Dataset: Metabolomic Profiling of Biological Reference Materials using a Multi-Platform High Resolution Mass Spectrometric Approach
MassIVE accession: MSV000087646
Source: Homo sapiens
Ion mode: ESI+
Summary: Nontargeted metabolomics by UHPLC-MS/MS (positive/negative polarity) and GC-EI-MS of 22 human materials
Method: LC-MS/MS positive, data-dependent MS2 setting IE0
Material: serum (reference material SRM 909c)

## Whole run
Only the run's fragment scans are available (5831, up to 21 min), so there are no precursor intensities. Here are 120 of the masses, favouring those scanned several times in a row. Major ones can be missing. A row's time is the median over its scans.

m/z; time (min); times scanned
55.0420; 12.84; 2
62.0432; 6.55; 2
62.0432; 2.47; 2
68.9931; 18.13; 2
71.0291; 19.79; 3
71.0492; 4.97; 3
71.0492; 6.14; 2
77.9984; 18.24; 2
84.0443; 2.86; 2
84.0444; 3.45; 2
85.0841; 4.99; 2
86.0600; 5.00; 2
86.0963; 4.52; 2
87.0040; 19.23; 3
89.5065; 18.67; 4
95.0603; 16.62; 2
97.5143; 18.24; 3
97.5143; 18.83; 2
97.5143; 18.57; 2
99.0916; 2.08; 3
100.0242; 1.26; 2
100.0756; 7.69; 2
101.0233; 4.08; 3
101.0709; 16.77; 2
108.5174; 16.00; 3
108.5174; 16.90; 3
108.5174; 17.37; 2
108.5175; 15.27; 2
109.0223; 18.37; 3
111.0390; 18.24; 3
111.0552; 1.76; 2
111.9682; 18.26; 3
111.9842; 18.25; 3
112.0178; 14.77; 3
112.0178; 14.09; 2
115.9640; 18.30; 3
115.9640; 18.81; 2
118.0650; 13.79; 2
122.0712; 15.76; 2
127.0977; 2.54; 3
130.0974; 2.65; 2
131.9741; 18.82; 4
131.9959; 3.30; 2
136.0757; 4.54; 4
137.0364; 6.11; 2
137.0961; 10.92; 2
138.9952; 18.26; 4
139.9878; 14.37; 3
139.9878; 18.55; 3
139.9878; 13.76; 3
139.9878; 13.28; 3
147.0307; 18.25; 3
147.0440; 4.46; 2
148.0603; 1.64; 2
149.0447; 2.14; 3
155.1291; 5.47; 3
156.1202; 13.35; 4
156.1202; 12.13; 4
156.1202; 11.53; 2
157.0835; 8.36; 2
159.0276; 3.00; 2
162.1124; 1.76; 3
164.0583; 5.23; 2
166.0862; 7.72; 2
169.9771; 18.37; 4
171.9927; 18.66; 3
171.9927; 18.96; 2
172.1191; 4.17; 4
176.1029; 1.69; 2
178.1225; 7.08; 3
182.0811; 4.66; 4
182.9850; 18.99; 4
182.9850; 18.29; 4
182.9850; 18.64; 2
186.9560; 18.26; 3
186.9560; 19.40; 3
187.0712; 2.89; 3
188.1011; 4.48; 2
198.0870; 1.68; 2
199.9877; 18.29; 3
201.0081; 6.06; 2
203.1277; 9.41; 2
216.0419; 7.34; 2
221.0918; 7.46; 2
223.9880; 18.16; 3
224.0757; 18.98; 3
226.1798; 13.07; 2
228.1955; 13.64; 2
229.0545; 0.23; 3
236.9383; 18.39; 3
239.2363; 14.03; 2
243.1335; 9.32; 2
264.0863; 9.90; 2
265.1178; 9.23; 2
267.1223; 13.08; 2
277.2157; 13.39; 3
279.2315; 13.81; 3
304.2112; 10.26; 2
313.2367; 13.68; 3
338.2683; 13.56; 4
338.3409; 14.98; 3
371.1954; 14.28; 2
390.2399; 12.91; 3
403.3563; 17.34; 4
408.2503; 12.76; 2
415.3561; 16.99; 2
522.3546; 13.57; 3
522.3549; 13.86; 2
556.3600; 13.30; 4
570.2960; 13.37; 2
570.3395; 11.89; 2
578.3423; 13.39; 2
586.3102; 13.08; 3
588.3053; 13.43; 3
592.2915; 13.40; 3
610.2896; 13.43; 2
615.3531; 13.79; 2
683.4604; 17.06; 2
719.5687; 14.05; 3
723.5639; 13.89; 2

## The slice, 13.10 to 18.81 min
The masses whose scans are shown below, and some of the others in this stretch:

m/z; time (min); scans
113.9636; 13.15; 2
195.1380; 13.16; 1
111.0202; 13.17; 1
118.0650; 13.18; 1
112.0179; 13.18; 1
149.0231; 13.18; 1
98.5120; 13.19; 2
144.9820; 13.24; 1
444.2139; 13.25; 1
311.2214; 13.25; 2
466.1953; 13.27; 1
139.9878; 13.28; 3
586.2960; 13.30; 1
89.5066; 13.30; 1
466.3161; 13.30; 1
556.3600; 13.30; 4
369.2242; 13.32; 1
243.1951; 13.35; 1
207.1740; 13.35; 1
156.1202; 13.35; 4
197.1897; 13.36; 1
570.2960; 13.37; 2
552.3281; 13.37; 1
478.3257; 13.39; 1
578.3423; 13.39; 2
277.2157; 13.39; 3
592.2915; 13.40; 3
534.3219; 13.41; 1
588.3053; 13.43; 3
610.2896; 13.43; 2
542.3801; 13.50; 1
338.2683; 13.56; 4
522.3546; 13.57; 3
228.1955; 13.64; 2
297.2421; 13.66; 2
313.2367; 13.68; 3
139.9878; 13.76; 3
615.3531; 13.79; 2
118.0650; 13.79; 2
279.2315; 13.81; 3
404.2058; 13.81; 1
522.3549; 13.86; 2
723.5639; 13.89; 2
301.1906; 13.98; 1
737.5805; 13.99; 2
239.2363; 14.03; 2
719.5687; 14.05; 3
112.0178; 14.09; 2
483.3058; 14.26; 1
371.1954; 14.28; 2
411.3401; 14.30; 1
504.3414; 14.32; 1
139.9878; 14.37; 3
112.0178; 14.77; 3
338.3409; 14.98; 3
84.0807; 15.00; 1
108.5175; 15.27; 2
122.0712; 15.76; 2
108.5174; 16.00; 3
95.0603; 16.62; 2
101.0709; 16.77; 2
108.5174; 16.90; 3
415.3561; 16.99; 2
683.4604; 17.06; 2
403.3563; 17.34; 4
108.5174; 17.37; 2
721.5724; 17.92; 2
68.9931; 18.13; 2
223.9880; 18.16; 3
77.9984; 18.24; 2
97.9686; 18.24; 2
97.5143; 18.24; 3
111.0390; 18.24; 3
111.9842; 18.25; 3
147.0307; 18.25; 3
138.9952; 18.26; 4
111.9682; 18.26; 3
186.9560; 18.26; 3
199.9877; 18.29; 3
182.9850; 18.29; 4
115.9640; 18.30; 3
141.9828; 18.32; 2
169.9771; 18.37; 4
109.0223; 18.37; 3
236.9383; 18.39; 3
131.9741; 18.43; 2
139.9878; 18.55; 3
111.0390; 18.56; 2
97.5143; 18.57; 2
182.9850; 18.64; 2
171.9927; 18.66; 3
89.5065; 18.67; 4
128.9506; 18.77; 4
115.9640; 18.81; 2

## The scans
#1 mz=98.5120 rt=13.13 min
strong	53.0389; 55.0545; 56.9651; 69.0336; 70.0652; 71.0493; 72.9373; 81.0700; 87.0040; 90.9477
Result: No formula scored well. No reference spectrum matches.

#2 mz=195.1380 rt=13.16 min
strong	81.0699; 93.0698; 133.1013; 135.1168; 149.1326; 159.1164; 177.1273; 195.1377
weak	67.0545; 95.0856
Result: Composition C12H19O2+; not identified further. A better scan would help confirm this. Confidence 0.90.
Assigned peaks: 67.0545 C5H7+; 81.0699 C6H9+; 93.0698 C7H9+; 95.0856 C7H11+; 133.1013 C10H13+; 135.1168 C10H15+; 149.1326 C11H17+; 159.1164 C12H15+; 177.1273 C12H17O+; 195.1377 C12H19O2+ precursor

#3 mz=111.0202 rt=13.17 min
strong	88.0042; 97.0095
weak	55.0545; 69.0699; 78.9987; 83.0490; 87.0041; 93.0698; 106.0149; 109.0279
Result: No formula scored well. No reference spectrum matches.

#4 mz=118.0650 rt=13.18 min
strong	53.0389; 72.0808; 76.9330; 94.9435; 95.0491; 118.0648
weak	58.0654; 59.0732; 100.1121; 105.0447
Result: Composition C8H8N+; not identified further.

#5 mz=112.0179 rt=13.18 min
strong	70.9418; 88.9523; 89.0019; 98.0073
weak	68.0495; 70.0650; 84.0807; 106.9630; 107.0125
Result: Reads as inorganic or metal-containing ion. A better scan would help confirm this. Confidence 0.78.

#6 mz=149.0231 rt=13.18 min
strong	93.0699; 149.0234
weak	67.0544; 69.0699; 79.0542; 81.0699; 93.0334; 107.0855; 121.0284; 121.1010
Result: Composition C8H5O3+; not identified further. A better scan would help confirm this.

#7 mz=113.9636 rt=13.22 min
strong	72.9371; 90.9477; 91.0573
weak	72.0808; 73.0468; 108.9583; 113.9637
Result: Reads as iron adduct ion (FeC2H4NO+). Confidence 0.97.

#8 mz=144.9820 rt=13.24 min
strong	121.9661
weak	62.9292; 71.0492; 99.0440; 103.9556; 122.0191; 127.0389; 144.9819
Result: Reads as inorganic or metal-containing ion. Confidence 0.80.

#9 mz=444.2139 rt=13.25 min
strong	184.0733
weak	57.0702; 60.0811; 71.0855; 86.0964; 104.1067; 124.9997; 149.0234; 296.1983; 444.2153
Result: Ranked ion formulas (unconfirmed): C21H35NO7P+, score 0.77; C26H31NNaO4+, score 0.13. If right, neutral C21H34NO7P, [M+H]+. Assuming C21H35NO7P+: fragment formulas: 296.1983 C13H31NO4P+, 184.0733 C5H15NO4P+, 149.0234 C8H5O3+, 124.9997 C2H6O4P+, 86.0964 C5H12N+, 71.0855 C5H11+. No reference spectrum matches.

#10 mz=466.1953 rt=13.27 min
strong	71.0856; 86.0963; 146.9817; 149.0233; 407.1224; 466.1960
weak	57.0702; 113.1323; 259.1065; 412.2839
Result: Mass differences fit C3H9N to 407.1224. Low-mass fragments fit 86.0963 C5H12N+, 71.0856 C5H11+, 57.0702 C4H9+. Ranked ion formulas (unconfirmed): C21H34NNaO7P+, score 0.10. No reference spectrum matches.

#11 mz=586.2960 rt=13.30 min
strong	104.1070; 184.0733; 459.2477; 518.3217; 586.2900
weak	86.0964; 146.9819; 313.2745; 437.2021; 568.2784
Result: Low-mass fragments fit 104.1070 C5H14NO+, 86.0964 C5H12N+. Often a marker: 104.1070 (choline); isomers are possible. No formula scored well. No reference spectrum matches.

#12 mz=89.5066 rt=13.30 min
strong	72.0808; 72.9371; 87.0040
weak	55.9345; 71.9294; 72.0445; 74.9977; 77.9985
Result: No formula scored well. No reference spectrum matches.

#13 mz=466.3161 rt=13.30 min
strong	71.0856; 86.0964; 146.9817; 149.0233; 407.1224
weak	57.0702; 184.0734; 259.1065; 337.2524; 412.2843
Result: Best ion formula, uncertain: C26H44NO6+. Confidence 0.59.
Assigned peaks: 57.0702 C4H9+; 71.0856 C5H11+; 149.0233 C8H5O3+; 337.2524 C24H33O+; 412.2843 C26H38NO3+

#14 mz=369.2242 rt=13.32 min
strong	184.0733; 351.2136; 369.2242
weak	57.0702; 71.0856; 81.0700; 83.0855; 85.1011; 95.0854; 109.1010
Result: Mass differences fit H2O to 351.2136. Low-mass fragments fit 109.1010 C8H13+, 95.0854 C7H11+, 85.1011 C6H13+, 83.0855 C6H11+, 81.0700 C6H9+, 71.0856 C5H11+, 57.0702 C4H9+. Ranked ion formulas (unconfirmed): C18H34NaO6+, score 0.20. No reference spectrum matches.

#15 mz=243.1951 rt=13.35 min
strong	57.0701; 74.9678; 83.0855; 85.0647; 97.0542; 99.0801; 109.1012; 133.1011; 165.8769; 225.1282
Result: Best ion formula, uncertain: C14H27O3+. Confidence 0.71.
Assigned peaks: 57.0701 C4H9+; 83.0855 C6H11+; 85.0647 C5H9O+; 99.0801 C6H11O+; 109.1012 C8H13+; 133.1011 C10H13+
Chance of each structure for C14H26O3 [M+H]+: 1-[3-(2,2-diethoxyethyl)-2,2-dimethylcyclobutyl]ethanone, CCOC(CC1CC(C(C)=O)C1(C)C)OCC 0.11; none of these 0.89

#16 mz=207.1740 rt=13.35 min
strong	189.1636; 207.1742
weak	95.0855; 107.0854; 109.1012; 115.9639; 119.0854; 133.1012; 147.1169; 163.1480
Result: Composition C14H23O+; not identified further. Confidence 1.00.
Assigned peaks: 95.0855 C7H11+; 107.0854 C8H11+; 109.1012 C8H13+; 119.0854 C9H11+; 133.1012 C10H13+; 147.1169 C11H15+; 163.1480 C12H19+; 189.1636 C14H21+; 207.1742 C14H23O+ precursor

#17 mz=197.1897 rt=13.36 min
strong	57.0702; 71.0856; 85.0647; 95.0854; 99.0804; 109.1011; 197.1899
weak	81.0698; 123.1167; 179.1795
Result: Composition C13H25O+; not identified further. Confidence 0.99.
Assigned peaks: 57.0702 C4H9+; 71.0856 C5H11+; 81.0698 C6H9+; 85.0647 C5H9O+; 95.0854 C7H11+; 99.0804 C6H11O+; 109.1011 C8H13+; 123.1167 C9H15+; 179.1795 C13H23+; 197.1899 C13H25O+ precursor

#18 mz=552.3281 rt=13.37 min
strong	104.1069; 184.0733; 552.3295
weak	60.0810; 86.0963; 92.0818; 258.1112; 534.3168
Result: Tentatively the lipid LPC 18:2;O2 (C26H50NO9P, [M+H]+). Confidence 0.91.
Assigned peaks: 86.0963 C5H12N+; 104.1069 C5H14NO+; 184.0733 C5H15NO4P+; 552.3295 C26H51NO9P+ precursor

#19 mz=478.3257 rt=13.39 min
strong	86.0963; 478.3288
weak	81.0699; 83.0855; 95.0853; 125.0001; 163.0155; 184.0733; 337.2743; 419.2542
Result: Low-mass fragments fit 95.0853 C7H11+, 86.0963 C5H12N+, 83.0855 C6H11+, 81.0699 C6H9+. No formula scored well. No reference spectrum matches.

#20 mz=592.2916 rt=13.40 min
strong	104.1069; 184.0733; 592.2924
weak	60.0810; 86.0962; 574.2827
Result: Low-mass fragments fit 104.1069 C5H14NO+, 86.0962 C5H12N+. Often a marker: 104.1069 (choline); isomers are possible. No formula scored well. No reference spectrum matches.

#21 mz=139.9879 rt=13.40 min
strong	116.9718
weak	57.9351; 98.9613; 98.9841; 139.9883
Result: Reads as inorganic or metal-containing ion. Confidence 0.80.

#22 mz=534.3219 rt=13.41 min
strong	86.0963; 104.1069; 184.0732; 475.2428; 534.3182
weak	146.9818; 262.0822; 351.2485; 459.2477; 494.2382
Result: Low-mass fragments fit 104.1069 C5H14NO+, 86.0963 C5H12N+. Often a marker: 104.1069 (choline); isomers are possible. No formula scored well. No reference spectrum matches.

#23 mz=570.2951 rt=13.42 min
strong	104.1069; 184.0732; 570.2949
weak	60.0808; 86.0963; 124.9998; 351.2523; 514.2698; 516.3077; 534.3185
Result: Mass differences fit HCl to 534.3185. Low-mass fragments fit 104.1069 C5H14NO+, 86.0963 C5H12N+. Often a marker: 104.1069 (choline); isomers are possible. No formula scored well. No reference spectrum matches.

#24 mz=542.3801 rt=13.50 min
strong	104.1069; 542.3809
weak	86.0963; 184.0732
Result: Composition C26H57NO8P+; not identified further. Confidence 1.00. Class: Glycerophospholipids.
Assigned peaks: 86.0963 C5H12N+; 104.1069 C5H14NO+; 184.0732 C5H15NO4P+; 542.3809 C26H57NO8P+ precursor

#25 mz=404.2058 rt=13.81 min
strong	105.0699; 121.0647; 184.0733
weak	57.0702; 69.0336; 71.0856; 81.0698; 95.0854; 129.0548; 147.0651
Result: Ranked ion formulas (unconfirmed): C22H30NO6+, score 0.74. If right, neutral C22H26O6, [M+NH4]+. Assuming C22H30NO6+: fragments: 147.0651 C6H11O4+, 129.0548 C6H9O3+, 121.0647 C8H9O+, 105.0699 C8H9+, 95.0854 C7H11+, 81.0698 C6H9+, 71.0856 C5H11+, 69.0336 C4H5O+, 57.0702 C4H9+. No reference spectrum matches.

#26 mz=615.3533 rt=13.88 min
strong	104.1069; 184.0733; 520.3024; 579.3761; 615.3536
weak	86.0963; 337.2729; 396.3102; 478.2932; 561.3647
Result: Best ion formula, uncertain: C28H57ClN2O8P+. This ion alone may not settle the call. Confidence 0.88.
Assigned peaks: 86.0963 C5H12N+; 104.1069 C5H14NO+; 337.2729 C21H37O3+; 396.3102 C23H42NO4+; 561.3647 C28H54N2O7P+; 579.3761 C28H56N2O8P+; 615.3536 C28H57ClN2O8P+ precursor

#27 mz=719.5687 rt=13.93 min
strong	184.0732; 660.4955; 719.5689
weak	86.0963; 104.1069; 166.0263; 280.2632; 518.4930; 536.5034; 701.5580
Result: Tentatively the lipid SM 34:1;O3 (C39H79N2O7P, [M+H]+). Confidence 0.57.
Assigned peaks: 86.0963 C5H12N+; 104.1069 C5H14NO+; 166.0263 C4H9NO4P+; 184.0732 C5H15NO4P+; 280.2632 C18H34NO+; 518.4930 C34H64NO2+; 536.5034 C34H66NO3+; 660.4955 C36H71NO7P+; 719.5689 C39H80N2O7P+ precursor

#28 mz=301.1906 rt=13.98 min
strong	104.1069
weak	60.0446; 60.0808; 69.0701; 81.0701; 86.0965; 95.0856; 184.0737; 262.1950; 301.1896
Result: Likely formula C18H24N2O2 ([M+H]+, ion C18H25N2O2+). Confidence 0.81.
Assigned peaks: 60.0446 C2H6NO+; 60.0808 C3H10N+; 69.0701 C5H9+; 81.0701 C6H9+; 86.0965 C5H12N+; 95.0856 C7H11+; 104.1069 C5H14NO+; 301.1896 C18H25N2O2+ precursor

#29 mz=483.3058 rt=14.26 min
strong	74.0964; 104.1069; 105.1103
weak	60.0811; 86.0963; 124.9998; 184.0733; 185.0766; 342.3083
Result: Low-mass fragments fit 104.1069 C5H14NO+, 74.0964 C4H12N+. Often a marker: 104.1069 (choline); isomers are possible. Ranked ion formulas (unconfirmed): C25H43N2O7+, score 0.39. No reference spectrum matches.

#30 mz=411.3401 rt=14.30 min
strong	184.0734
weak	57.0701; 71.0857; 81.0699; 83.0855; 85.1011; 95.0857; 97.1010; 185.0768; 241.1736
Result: Low-mass fragments fit 97.1010 C7H13+, 95.0857 C7H11+, 85.1011 C6H13+, 81.0699 C6H9+, 71.0857 C5H11+, 57.0701 C4H9+. No formula scored well. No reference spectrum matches.

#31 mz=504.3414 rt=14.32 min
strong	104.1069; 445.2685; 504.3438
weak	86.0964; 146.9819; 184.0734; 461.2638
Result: Probably LPC O-16:0, C24H52NO6P, as [M+Na]+. Confidence 0.82.
Assigned peaks: 86.0964 C5H12N+; 104.1069 C5H14NO+; 445.2685 C21H43NaO6P+; 504.3438 C24H52NNaO6P+ precursor

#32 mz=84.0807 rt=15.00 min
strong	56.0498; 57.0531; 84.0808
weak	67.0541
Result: Likely formula C5H9N ([M+H]+, ion C5H10N+).

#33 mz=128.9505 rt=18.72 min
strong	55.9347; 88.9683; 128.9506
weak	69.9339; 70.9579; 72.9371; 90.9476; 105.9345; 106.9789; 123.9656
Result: Reads as inorganic or metal-containing ion. Confidence 0.80.

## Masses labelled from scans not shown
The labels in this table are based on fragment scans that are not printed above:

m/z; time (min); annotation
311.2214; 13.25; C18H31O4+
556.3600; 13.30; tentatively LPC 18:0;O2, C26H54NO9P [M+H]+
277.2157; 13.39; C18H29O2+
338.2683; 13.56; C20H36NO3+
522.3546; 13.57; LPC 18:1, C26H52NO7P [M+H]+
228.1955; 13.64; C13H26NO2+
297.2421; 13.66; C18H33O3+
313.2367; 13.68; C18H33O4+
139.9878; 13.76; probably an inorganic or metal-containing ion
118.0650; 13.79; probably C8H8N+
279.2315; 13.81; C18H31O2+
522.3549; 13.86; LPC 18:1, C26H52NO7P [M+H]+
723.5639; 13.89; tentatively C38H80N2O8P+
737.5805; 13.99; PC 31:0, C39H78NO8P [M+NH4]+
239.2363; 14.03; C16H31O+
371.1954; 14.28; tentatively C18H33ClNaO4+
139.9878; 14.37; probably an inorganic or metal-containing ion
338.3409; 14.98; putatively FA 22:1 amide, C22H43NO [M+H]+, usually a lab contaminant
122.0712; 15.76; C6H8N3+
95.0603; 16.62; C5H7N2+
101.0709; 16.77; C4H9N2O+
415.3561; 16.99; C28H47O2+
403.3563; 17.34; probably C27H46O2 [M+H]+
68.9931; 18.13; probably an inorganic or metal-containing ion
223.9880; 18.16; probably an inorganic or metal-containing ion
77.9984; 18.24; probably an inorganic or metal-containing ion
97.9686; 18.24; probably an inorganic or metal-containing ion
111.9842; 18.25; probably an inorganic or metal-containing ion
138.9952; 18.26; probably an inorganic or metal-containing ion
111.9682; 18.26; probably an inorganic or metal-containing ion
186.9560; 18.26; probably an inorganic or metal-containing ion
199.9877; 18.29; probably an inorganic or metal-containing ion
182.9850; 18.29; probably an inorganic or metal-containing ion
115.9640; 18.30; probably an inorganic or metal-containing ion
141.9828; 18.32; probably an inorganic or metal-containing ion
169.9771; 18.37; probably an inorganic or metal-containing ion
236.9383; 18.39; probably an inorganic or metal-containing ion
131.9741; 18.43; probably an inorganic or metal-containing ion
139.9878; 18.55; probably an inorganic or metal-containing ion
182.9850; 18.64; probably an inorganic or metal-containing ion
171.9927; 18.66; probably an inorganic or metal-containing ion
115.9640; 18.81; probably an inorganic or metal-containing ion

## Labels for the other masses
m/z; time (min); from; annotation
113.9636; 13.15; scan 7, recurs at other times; probably an iron adduct ion (perhaps background, or a peak's tail)
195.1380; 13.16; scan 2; probably C12H19O2+
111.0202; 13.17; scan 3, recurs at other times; not assigned (perhaps background, or a peak's tail)
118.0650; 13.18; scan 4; probably C8H8N+
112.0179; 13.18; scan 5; probably an inorganic or metal-containing ion
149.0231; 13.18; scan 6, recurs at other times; probably C8H5O3+ (perhaps background, or a peak's tail)
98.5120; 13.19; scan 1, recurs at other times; not assigned (perhaps background, or a peak's tail)
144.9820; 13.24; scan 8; probably an inorganic or metal-containing ion
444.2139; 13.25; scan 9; not assigned
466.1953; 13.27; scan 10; not assigned
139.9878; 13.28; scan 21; probably an inorganic or metal-containing ion
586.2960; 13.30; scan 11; not assigned
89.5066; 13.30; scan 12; not assigned
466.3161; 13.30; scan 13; tentatively C26H44NO6+
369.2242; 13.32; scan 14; not assigned
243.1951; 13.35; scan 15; tentatively C14H27O3+
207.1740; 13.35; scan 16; C14H23O+
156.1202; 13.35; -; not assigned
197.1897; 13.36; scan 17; C13H25O+
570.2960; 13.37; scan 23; not assigned
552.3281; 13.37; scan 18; tentatively LPC 18:2;O2, C26H50NO9P [M+H]+
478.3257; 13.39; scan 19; not assigned
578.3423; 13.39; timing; probably [M+Na]+ of the molecule that gives 556.3600 (tentatively LPC 18:0;O2)
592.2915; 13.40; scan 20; not assigned
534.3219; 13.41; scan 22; not assigned
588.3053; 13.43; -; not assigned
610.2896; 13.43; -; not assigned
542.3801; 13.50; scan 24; C26H57NO8P+
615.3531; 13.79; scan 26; tentatively C28H57ClN2O8P+
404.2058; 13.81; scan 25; not assigned
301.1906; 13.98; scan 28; probably C18H24N2O2 [M+H]+
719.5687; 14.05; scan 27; tentatively SM 34:1;O3, C39H79N2O7P [M+H]+
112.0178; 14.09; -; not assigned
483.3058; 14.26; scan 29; not assigned
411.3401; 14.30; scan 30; not assigned
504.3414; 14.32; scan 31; likely LPC O-16:0, C24H52NO6P [M+Na]+
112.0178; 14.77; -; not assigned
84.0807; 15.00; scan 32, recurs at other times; probably C5H9N [M+H]+ (perhaps background, or a peak's tail)
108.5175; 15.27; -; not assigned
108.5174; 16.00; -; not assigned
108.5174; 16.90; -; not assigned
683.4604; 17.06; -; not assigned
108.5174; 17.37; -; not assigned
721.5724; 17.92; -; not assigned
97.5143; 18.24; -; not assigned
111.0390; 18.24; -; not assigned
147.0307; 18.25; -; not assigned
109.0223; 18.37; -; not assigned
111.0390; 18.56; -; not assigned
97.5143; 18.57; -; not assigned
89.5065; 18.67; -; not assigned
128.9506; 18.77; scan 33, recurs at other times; probably an inorganic or metal-containing ion (perhaps background, or a peak's tail)

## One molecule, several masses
- At 13.30 min, 2 masses probably come from one molecule, tentatively LPC 18:0;O2 (C26H54NO9P): 556.3600 [M+H]+ and 578.3423 [M+Na]+.